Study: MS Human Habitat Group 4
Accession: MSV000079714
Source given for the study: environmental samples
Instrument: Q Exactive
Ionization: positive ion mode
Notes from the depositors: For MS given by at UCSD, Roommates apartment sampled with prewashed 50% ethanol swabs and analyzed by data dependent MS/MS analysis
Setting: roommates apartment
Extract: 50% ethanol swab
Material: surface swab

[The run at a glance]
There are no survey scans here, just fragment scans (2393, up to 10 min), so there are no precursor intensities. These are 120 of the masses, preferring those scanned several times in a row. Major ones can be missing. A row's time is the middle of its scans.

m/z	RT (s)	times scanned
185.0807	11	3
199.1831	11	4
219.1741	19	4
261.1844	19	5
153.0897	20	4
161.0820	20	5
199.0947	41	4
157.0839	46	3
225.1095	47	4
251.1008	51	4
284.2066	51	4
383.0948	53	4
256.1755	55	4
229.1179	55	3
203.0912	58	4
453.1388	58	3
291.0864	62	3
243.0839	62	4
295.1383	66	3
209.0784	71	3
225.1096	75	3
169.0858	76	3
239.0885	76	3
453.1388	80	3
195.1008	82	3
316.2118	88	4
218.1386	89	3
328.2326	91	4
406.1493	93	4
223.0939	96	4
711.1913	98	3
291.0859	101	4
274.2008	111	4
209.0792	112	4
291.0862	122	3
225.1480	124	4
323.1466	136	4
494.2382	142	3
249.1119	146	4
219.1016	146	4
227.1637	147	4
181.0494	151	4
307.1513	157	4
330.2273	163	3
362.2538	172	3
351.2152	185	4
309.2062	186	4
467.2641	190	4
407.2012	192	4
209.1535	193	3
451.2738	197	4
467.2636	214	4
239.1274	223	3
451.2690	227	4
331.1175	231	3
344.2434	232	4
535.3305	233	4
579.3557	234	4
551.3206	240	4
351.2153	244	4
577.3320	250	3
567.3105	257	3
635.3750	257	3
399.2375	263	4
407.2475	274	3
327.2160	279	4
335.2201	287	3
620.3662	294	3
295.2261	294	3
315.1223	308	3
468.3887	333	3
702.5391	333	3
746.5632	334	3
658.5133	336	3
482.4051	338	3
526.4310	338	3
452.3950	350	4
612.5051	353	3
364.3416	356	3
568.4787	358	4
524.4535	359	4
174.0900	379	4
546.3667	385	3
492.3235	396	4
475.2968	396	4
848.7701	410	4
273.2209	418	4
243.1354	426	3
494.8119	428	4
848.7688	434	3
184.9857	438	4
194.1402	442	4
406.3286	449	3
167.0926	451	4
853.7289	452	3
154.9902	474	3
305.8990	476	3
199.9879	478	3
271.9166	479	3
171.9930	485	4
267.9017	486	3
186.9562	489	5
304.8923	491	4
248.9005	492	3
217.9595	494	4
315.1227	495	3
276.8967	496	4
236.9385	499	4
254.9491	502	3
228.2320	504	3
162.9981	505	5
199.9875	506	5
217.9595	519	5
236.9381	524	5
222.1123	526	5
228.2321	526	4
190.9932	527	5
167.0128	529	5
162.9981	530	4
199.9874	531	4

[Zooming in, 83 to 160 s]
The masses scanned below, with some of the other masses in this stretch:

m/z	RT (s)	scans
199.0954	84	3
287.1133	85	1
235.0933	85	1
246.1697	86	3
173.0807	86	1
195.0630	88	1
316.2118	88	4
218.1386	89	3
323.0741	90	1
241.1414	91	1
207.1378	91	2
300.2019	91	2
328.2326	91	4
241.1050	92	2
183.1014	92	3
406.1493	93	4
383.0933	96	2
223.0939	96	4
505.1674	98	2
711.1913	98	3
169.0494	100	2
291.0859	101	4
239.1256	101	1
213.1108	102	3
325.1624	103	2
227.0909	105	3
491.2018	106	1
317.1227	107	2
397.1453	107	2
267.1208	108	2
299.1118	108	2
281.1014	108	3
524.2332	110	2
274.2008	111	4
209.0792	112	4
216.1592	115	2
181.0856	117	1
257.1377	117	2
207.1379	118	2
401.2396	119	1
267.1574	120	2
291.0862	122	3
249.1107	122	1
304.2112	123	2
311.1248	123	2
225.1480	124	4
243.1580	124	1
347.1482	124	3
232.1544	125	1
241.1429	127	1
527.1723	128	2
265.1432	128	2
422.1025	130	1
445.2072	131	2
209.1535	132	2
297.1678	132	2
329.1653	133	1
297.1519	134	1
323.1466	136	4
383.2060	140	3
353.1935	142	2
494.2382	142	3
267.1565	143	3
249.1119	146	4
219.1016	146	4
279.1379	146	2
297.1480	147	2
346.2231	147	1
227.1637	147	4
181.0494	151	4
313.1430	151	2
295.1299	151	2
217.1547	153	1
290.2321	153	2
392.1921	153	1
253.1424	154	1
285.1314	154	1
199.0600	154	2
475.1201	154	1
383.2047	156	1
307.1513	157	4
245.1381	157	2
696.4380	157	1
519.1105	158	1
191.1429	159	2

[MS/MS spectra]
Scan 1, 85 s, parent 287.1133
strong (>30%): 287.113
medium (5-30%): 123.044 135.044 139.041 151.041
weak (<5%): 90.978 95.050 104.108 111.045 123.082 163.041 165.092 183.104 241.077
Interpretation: Low-mass fragments fit 123.044 C7H7O2+.

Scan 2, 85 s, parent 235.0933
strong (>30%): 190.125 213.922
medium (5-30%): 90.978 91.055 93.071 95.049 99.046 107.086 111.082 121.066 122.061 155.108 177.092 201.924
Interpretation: Low-mass fragments fit 107.086 C8H11+, 95.049 C6H7O+, 91.055 C7H7+.

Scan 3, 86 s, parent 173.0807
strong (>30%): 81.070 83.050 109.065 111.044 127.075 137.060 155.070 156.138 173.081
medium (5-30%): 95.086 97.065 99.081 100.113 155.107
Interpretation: Likely formula C8H12O4 ([M+H]+, ion C8H13O4+). Confidence 0.76.
Peaks:
- 173.081 = precursor
- 155.070 = C8H11O3+
- 137.060 = C8H9O2+
- 127.075 = C7H11O2+
- 111.044 = C6H7O2+
- 109.065 = C7H9O+
- 99.081 = C6H11O+
- 97.065 = C6H9O+
- 95.086 = C7H11+
- 83.050 = C5H7O+
- 81.070 = C6H9+

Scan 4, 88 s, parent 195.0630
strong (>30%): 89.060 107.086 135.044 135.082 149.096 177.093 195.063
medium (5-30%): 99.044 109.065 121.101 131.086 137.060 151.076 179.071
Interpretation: Appears at about the same time as scan 3, and together they fit one molecule, C8H12O4, as [M+H]+ there and [M+Na]+ here. So this ion is probably C8H12NaO4+.

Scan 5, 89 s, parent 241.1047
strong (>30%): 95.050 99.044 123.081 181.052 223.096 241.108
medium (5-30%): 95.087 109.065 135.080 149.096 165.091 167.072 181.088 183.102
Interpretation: Tentative composition C12H17O5+.

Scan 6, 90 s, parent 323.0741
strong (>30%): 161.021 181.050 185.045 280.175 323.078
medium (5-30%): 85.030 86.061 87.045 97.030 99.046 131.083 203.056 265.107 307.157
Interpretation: Precursor loses C6H10O5 to 161.021.

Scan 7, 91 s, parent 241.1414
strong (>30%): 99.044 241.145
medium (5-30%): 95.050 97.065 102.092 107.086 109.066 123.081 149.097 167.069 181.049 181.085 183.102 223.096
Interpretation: Low-mass fragments fit 102.092 C5H12NO+.

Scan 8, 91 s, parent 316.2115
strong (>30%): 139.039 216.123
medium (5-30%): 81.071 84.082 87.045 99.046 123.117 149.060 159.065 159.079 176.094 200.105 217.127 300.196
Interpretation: Low-mass fragments fit 123.117 C9H15+.

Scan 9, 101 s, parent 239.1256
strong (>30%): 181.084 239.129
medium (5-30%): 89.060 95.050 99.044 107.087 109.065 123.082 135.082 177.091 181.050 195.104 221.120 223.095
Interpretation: Low-mass fragments fit 99.044 C5H7O2+, 89.060 C4H9O2+.

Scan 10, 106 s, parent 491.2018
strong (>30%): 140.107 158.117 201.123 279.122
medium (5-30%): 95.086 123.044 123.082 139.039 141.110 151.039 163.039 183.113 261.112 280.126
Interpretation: Likely formula C24H30N2O9 ([M+H]+, ion C24H31N2O9+). Confidence 0.81.
Peaks:
- 279.122 = C15H19O5+
- 261.112 = C15H17O4+
- 201.123 = C9H17N2O3+
- 183.113 = C9H15N2O2+
- 163.039 = C9H7O3+
- 158.117 = C8H16NO2+
- 151.039 = C8H7O3+
- 140.107 = C8H14NO+
- 139.039 = C7H7O3+
- 123.044 = C7H7O2+
- 95.086 = C7H11+

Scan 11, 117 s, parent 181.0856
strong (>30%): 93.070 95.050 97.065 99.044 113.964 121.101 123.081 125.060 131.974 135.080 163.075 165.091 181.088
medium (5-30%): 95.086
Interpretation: Precursor loses H2O to 163.075, C3H2O3 to 95.086. Low-mass fragments fit 125.060 C7H9O2+, 121.101 C9H13+, 99.044 C5H7O2+, 97.065 C6H9O+, 95.086 C7H11+, 95.050 C6H7O+, 93.070 C7H9+.

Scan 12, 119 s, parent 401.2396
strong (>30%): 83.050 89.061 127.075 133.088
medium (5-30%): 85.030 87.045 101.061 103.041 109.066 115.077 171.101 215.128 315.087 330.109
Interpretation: Likely formula C17H36O10 ([M+H]+, ion C17H37O10+). This scan alone may not settle the call. Confidence 0.78.
Peaks:
- 215.128 = C11H19O4+
- 171.101 = C9H15O3+
- 127.075 = C7H11O2+
- 87.045 = C4H7O2+
- 83.050 = C5H7O+

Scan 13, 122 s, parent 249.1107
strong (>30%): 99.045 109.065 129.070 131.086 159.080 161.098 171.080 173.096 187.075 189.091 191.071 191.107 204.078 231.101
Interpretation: Precursor loses H2O to 231.101, C2H4O2 to 189.091. Formula candidates: C14H17O4+, score 0.84. If C14H17O4+: assigned product ions: 231.101 C14H15O3+, 191.107 C12H15O2+, 191.071 C11H11O3+, 189.091 C12H13O2+, 187.075 C12H11O2+, 173.096 C12H13O+, 171.080 C12H11O+, 159.080 C11H11O+, 131.086 C10H11+, 129.070 C10H9+, 109.065 C7H9O+, 99.045 C5H7O2+. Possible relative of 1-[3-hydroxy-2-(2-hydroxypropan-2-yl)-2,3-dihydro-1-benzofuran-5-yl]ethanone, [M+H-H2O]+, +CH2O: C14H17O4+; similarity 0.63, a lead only.

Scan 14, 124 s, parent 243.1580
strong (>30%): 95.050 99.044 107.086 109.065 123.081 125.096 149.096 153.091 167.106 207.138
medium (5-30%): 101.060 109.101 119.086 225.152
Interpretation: Precursor loses 2 H2O to 207.138. Low-mass fragments fit 109.101 C8H13+, 109.065 C7H9O+, 107.086 C8H11+, 101.060 C5H9O2+, 99.044 C5H7O2+, 95.050 C6H7O+.

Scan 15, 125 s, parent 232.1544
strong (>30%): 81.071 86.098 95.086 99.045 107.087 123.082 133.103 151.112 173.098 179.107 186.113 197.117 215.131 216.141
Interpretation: Composition C11H22NO4+; not identified further. This scan alone may not settle the call.

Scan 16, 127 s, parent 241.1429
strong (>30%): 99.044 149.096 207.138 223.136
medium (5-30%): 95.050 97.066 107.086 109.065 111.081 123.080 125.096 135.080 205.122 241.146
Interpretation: Likely formula C13H20O4 ([M+H]+, ion C13H21O4+). Confidence 0.84.
Peaks:
- 241.146 = precursor
- 205.122 = C13H17O2+
- 149.096 = C10H13O+
- 111.081 = C7H11O+
- 109.065 = C7H9O+
- 107.086 = C8H11+
- 99.044 = C5H7O2+
- 95.050 = C6H7O+

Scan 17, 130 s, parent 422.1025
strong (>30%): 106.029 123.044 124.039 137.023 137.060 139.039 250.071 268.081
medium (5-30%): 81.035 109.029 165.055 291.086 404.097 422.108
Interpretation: Low-mass fragments fit 124.039 C6H6NO2+, 123.044 C7H7O2+, 109.029 C6H5O2+. Formula candidates: C23H17FNO6+, score 0.32.

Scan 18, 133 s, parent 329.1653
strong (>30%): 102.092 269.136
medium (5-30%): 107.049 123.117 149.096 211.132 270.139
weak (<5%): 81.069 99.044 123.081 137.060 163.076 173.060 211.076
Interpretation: Low-mass fragments fit 123.117 C9H15+, 107.049 C7H7O+, 102.092 C5H12NO+.

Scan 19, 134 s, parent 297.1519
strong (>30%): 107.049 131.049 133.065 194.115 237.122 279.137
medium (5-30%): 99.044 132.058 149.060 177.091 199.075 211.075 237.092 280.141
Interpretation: Low-mass fragments fit 107.049 C7H7O+, 99.044 C5H7O2+.

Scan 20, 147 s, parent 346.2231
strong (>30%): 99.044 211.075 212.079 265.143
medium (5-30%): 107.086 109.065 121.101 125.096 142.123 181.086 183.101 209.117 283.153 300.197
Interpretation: Tentative composition C17H32NO6+. The call may need more than this one scan. Confidence 0.60.
Peaks:
- 283.153 = C15H23O5+
- 265.143 = C15H21O4+
- 183.101 = C10H15O3+
- 181.086 = C10H13O3+
- 121.101 = C9H13+
- 109.065 = C7H9O+
- 107.086 = C8H11+
- 99.044 = C5H7O2+

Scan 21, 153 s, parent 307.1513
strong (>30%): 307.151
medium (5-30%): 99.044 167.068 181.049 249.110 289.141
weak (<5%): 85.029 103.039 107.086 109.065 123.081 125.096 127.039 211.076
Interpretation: Likely formula C15H24O5 ([M+Na]+, ion C15H24NaO5+). Confidence 0.80.
Peaks:
- 307.151 = precursor
- 289.141 = C15H22NaO4+
- 249.110 = C12H18NaO4+
- 181.049 = C9H9O4+
- 167.068 = C7H12NaO3+
- 127.039 = C6H7O3+
- 109.065 = C7H9O+
- 107.086 = C8H11+
- 103.039 = C4H7O3+
- 99.044 = C5H7O2+
- 85.029 = C4H5O2+

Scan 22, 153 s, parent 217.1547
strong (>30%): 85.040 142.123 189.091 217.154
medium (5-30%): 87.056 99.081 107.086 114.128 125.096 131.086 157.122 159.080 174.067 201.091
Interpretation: Tentative composition C10H21N2O3+. Confidence 0.81.
Peaks:
- 217.154 = precursor
- 157.122 = C9H17O2+
- 142.123 = C8H16NO+
- 114.128 = C7H16N+
- 107.086 = C8H11+
- 99.081 = C6H11O+
- 87.056 = C3H7N2O+
- 85.040 = C3H5N2O+

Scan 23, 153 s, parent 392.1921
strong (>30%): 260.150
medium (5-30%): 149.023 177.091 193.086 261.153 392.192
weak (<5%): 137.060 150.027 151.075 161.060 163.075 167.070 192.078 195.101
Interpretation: Likely magnesium adduct ion: MgC16H33N2O5Cl+. Confidence 0.54.

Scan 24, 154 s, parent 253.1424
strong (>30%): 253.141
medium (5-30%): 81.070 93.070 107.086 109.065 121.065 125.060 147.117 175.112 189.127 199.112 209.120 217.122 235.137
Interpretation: Precursor loses 2 H2O to 217.122, 3 H2O to 199.112, CH2O2 + H2O to 189.127, C6H10O4 to 107.086. Low-mass fragments fit 147.117 C11H15+, 125.060 C7H9O2+, 121.065 C8H9O+, 109.065 C7H9O+, 107.086 C8H11+, 93.070 C7H9+, 81.070 C6H9+.

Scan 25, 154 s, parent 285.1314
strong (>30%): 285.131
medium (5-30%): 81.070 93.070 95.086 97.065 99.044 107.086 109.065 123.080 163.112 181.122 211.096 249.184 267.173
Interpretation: Tentative composition C12H22NaO6+. This ion alone may not settle the call. Confidence 0.51.
Peaks:
- 285.131 = precursor
- 211.096 = C11H15O4+
- 181.122 = C11H17O2+
- 163.112 = C11H15O+
- 109.065 = C7H9O+
- 107.086 = C8H11+
- 99.044 = C5H7O2+
- 97.065 = C6H9O+
- 95.086 = C7H11+
- 93.070 = C7H9+
- 81.070 = C6H9+

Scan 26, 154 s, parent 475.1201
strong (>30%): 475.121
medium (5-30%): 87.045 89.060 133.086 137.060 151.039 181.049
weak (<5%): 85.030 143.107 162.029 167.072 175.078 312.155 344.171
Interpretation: Likely formula C21H24O11 ([M+Na]+, ion C21H24NaO11+). This scan alone may not settle the call. Confidence 0.72.
Peaks:
- 475.121 = precursor
- 181.049 = C9H9O4+
- 162.029 = C7H7NaO3+•
- 151.039 = C8H7O3+
- 143.107 = C8H15O2+
- 137.060 = C8H9O2+
- 133.086 = C6H13O3+
- 89.060 = C4H9O2+
- 87.045 = C4H7O2+

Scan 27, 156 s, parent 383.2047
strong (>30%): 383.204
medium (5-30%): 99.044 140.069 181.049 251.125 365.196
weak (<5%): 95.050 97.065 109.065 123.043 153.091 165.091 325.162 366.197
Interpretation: Tentative composition C18H32NaO7+. Confidence 0.57.
Peaks:
- 383.204 = precursor
- 325.162 = C15H26NaO6+
- 251.125 = C12H20NaO4+
- 181.049 = C9H9O4+
- 165.091 = C10H13O2+
- 153.091 = C9H13O2+
- 109.065 = C7H9O+
- 99.044 = C5H7O2+
- 97.065 = C6H9O+
- 95.050 = C6H7O+

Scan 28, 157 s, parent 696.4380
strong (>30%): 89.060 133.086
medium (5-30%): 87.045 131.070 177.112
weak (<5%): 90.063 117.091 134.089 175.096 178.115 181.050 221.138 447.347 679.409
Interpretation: [M+NH4]+ of C30H62O16, probably HO-PEG15-OH, OCCOCCOCCOCCOCCOCCOCCOCCOCCOCCOCCOCCOCCOCCOCCO. Confidence 0.89. Class: Organooxygen compounds.
Chance of each structure for C30H62O16 [M+NH4]+:
- HO-PEG15-OH, OCCOCCOCCOCCOCCOCCOCCOCCOCCOCCOCCOCCOCCOCCOCCO (89%)
- other (11%)
Peaks:
- 679.409 = C30H63O16+
- 177.112 = C8H17O4+
- 133.086 = C6H13O3+
- 131.070 = C6H11O3+
- 89.060 = C4H9O2+
- 87.045 = C4H7O2+

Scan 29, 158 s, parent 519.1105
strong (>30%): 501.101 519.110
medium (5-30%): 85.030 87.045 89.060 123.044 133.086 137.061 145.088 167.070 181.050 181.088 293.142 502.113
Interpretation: Likely formula C22H24O13 ([M+Na]+, ion C22H24NaO13+). Confidence 0.84.
Peaks:
- 519.110 = precursor
- 501.101 = C22H22NaO12+
- 181.050 = C9H9O4+
- 167.070 = C9H11O3+
- 133.086 = C6H13O3+
- 123.044 = C7H7O2+
- 89.060 = C4H9O2+
- 87.045 = C4H7O2+

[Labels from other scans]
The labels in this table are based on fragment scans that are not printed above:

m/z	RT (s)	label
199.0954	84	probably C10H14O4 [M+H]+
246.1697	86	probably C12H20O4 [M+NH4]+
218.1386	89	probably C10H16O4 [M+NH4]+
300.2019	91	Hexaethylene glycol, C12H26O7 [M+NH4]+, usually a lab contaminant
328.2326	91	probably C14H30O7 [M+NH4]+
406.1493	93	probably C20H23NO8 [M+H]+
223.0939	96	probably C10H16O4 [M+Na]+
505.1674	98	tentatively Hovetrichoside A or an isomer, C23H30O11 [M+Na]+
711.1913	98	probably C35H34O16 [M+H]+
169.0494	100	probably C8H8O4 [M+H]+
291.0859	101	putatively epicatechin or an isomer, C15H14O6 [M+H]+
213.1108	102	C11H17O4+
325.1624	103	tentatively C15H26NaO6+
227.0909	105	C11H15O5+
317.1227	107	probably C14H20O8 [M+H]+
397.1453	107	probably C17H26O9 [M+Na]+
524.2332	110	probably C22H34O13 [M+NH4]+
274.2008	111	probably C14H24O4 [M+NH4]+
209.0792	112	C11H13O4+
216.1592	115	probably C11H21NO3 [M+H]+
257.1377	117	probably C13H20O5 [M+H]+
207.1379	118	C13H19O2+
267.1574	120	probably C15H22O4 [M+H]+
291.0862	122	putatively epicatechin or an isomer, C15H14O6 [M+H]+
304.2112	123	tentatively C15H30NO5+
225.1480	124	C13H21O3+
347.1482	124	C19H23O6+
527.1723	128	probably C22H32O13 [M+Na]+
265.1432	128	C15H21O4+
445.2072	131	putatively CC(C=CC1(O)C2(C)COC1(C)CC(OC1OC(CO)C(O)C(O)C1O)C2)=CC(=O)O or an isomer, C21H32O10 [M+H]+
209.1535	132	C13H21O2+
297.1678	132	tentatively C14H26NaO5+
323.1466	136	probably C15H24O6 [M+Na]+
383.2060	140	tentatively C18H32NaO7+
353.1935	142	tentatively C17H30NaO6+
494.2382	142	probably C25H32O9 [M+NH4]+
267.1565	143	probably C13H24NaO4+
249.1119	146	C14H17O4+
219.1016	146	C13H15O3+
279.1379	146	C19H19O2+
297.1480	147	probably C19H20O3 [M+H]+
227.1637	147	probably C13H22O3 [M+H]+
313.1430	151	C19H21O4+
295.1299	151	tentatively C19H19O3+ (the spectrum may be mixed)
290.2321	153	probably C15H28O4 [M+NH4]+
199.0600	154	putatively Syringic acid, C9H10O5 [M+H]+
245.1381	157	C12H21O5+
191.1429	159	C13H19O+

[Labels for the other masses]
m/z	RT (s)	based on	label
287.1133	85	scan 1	unlabelled
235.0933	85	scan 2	unlabelled
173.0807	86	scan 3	probably C8H12O4 [M+H]+
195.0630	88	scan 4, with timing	probably [M+Na]+ of the molecule that gives 173.0807 (C8H12O4)
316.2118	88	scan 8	unlabelled
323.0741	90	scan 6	unlabelled
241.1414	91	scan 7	unlabelled
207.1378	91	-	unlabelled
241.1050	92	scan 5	tentatively C12H17O5+
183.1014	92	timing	probably [M+H-H2O]+ of the molecule that gives 218.1386 (C10H16O4)
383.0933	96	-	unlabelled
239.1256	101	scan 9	unlabelled
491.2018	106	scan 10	probably C24H30N2O9 [M+H]+
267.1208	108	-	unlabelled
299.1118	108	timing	probably [M+H-H2O]+ of the molecule that gives 317.1227 (C14H20O8)
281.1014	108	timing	probably [M+H-2H2O]+ of the molecule that gives 317.1227 (C14H20O8)
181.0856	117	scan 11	unlabelled
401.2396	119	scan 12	probably C17H36O10 [M+H]+
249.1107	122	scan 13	unlabelled
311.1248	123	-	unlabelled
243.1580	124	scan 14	unlabelled
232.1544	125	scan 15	probably C11H22NO4+
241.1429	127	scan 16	probably C13H20O4 [M+H]+
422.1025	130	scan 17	unlabelled
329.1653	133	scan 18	unlabelled
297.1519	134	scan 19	unlabelled
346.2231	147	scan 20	tentatively C17H32NO6+
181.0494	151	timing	probably [M+H-H2O]+ of the molecule that gives 199.0600 (putatively Syringic acid)
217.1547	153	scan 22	tentatively C10H21N2O3+
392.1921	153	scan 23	probably a magnesium adduct ion
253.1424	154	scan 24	unlabelled
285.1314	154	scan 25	tentatively C12H22NaO6+
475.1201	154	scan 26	probably C21H24O11 [M+Na]+
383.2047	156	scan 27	tentatively C18H32NaO7+
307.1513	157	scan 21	probably C15H24O5 [M+Na]+
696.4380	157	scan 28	likely HO-PEG15-OH, C30H62O16 [M+NH4]+, usually a lab contaminant
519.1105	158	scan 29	probably C22H24O13 [M+Na]+

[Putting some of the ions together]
- At 86 s, 2 masses probably come from one molecule, C8H12O4: 173.0807 [M+H]+ and 195.0630 [M+Na]+.
- At 89 s, 2 masses probably come from one molecule, C10H16O4: 218.1386 [M+NH4]+ and 183.1014 [M+H-H2O]+.
- At 107 s, 3 masses probably come from one molecule, C14H20O8: 317.1227 [M+H]+, 299.1118 [M+H-H2O]+ and 281.1014 [M+H-2H2O]+.
- At 154 s, 2 masses probably come from one molecule, putatively Syringic acid (C9H10O5): 199.0600 [M+H]+ and 181.0494 [M+H-H2O]+.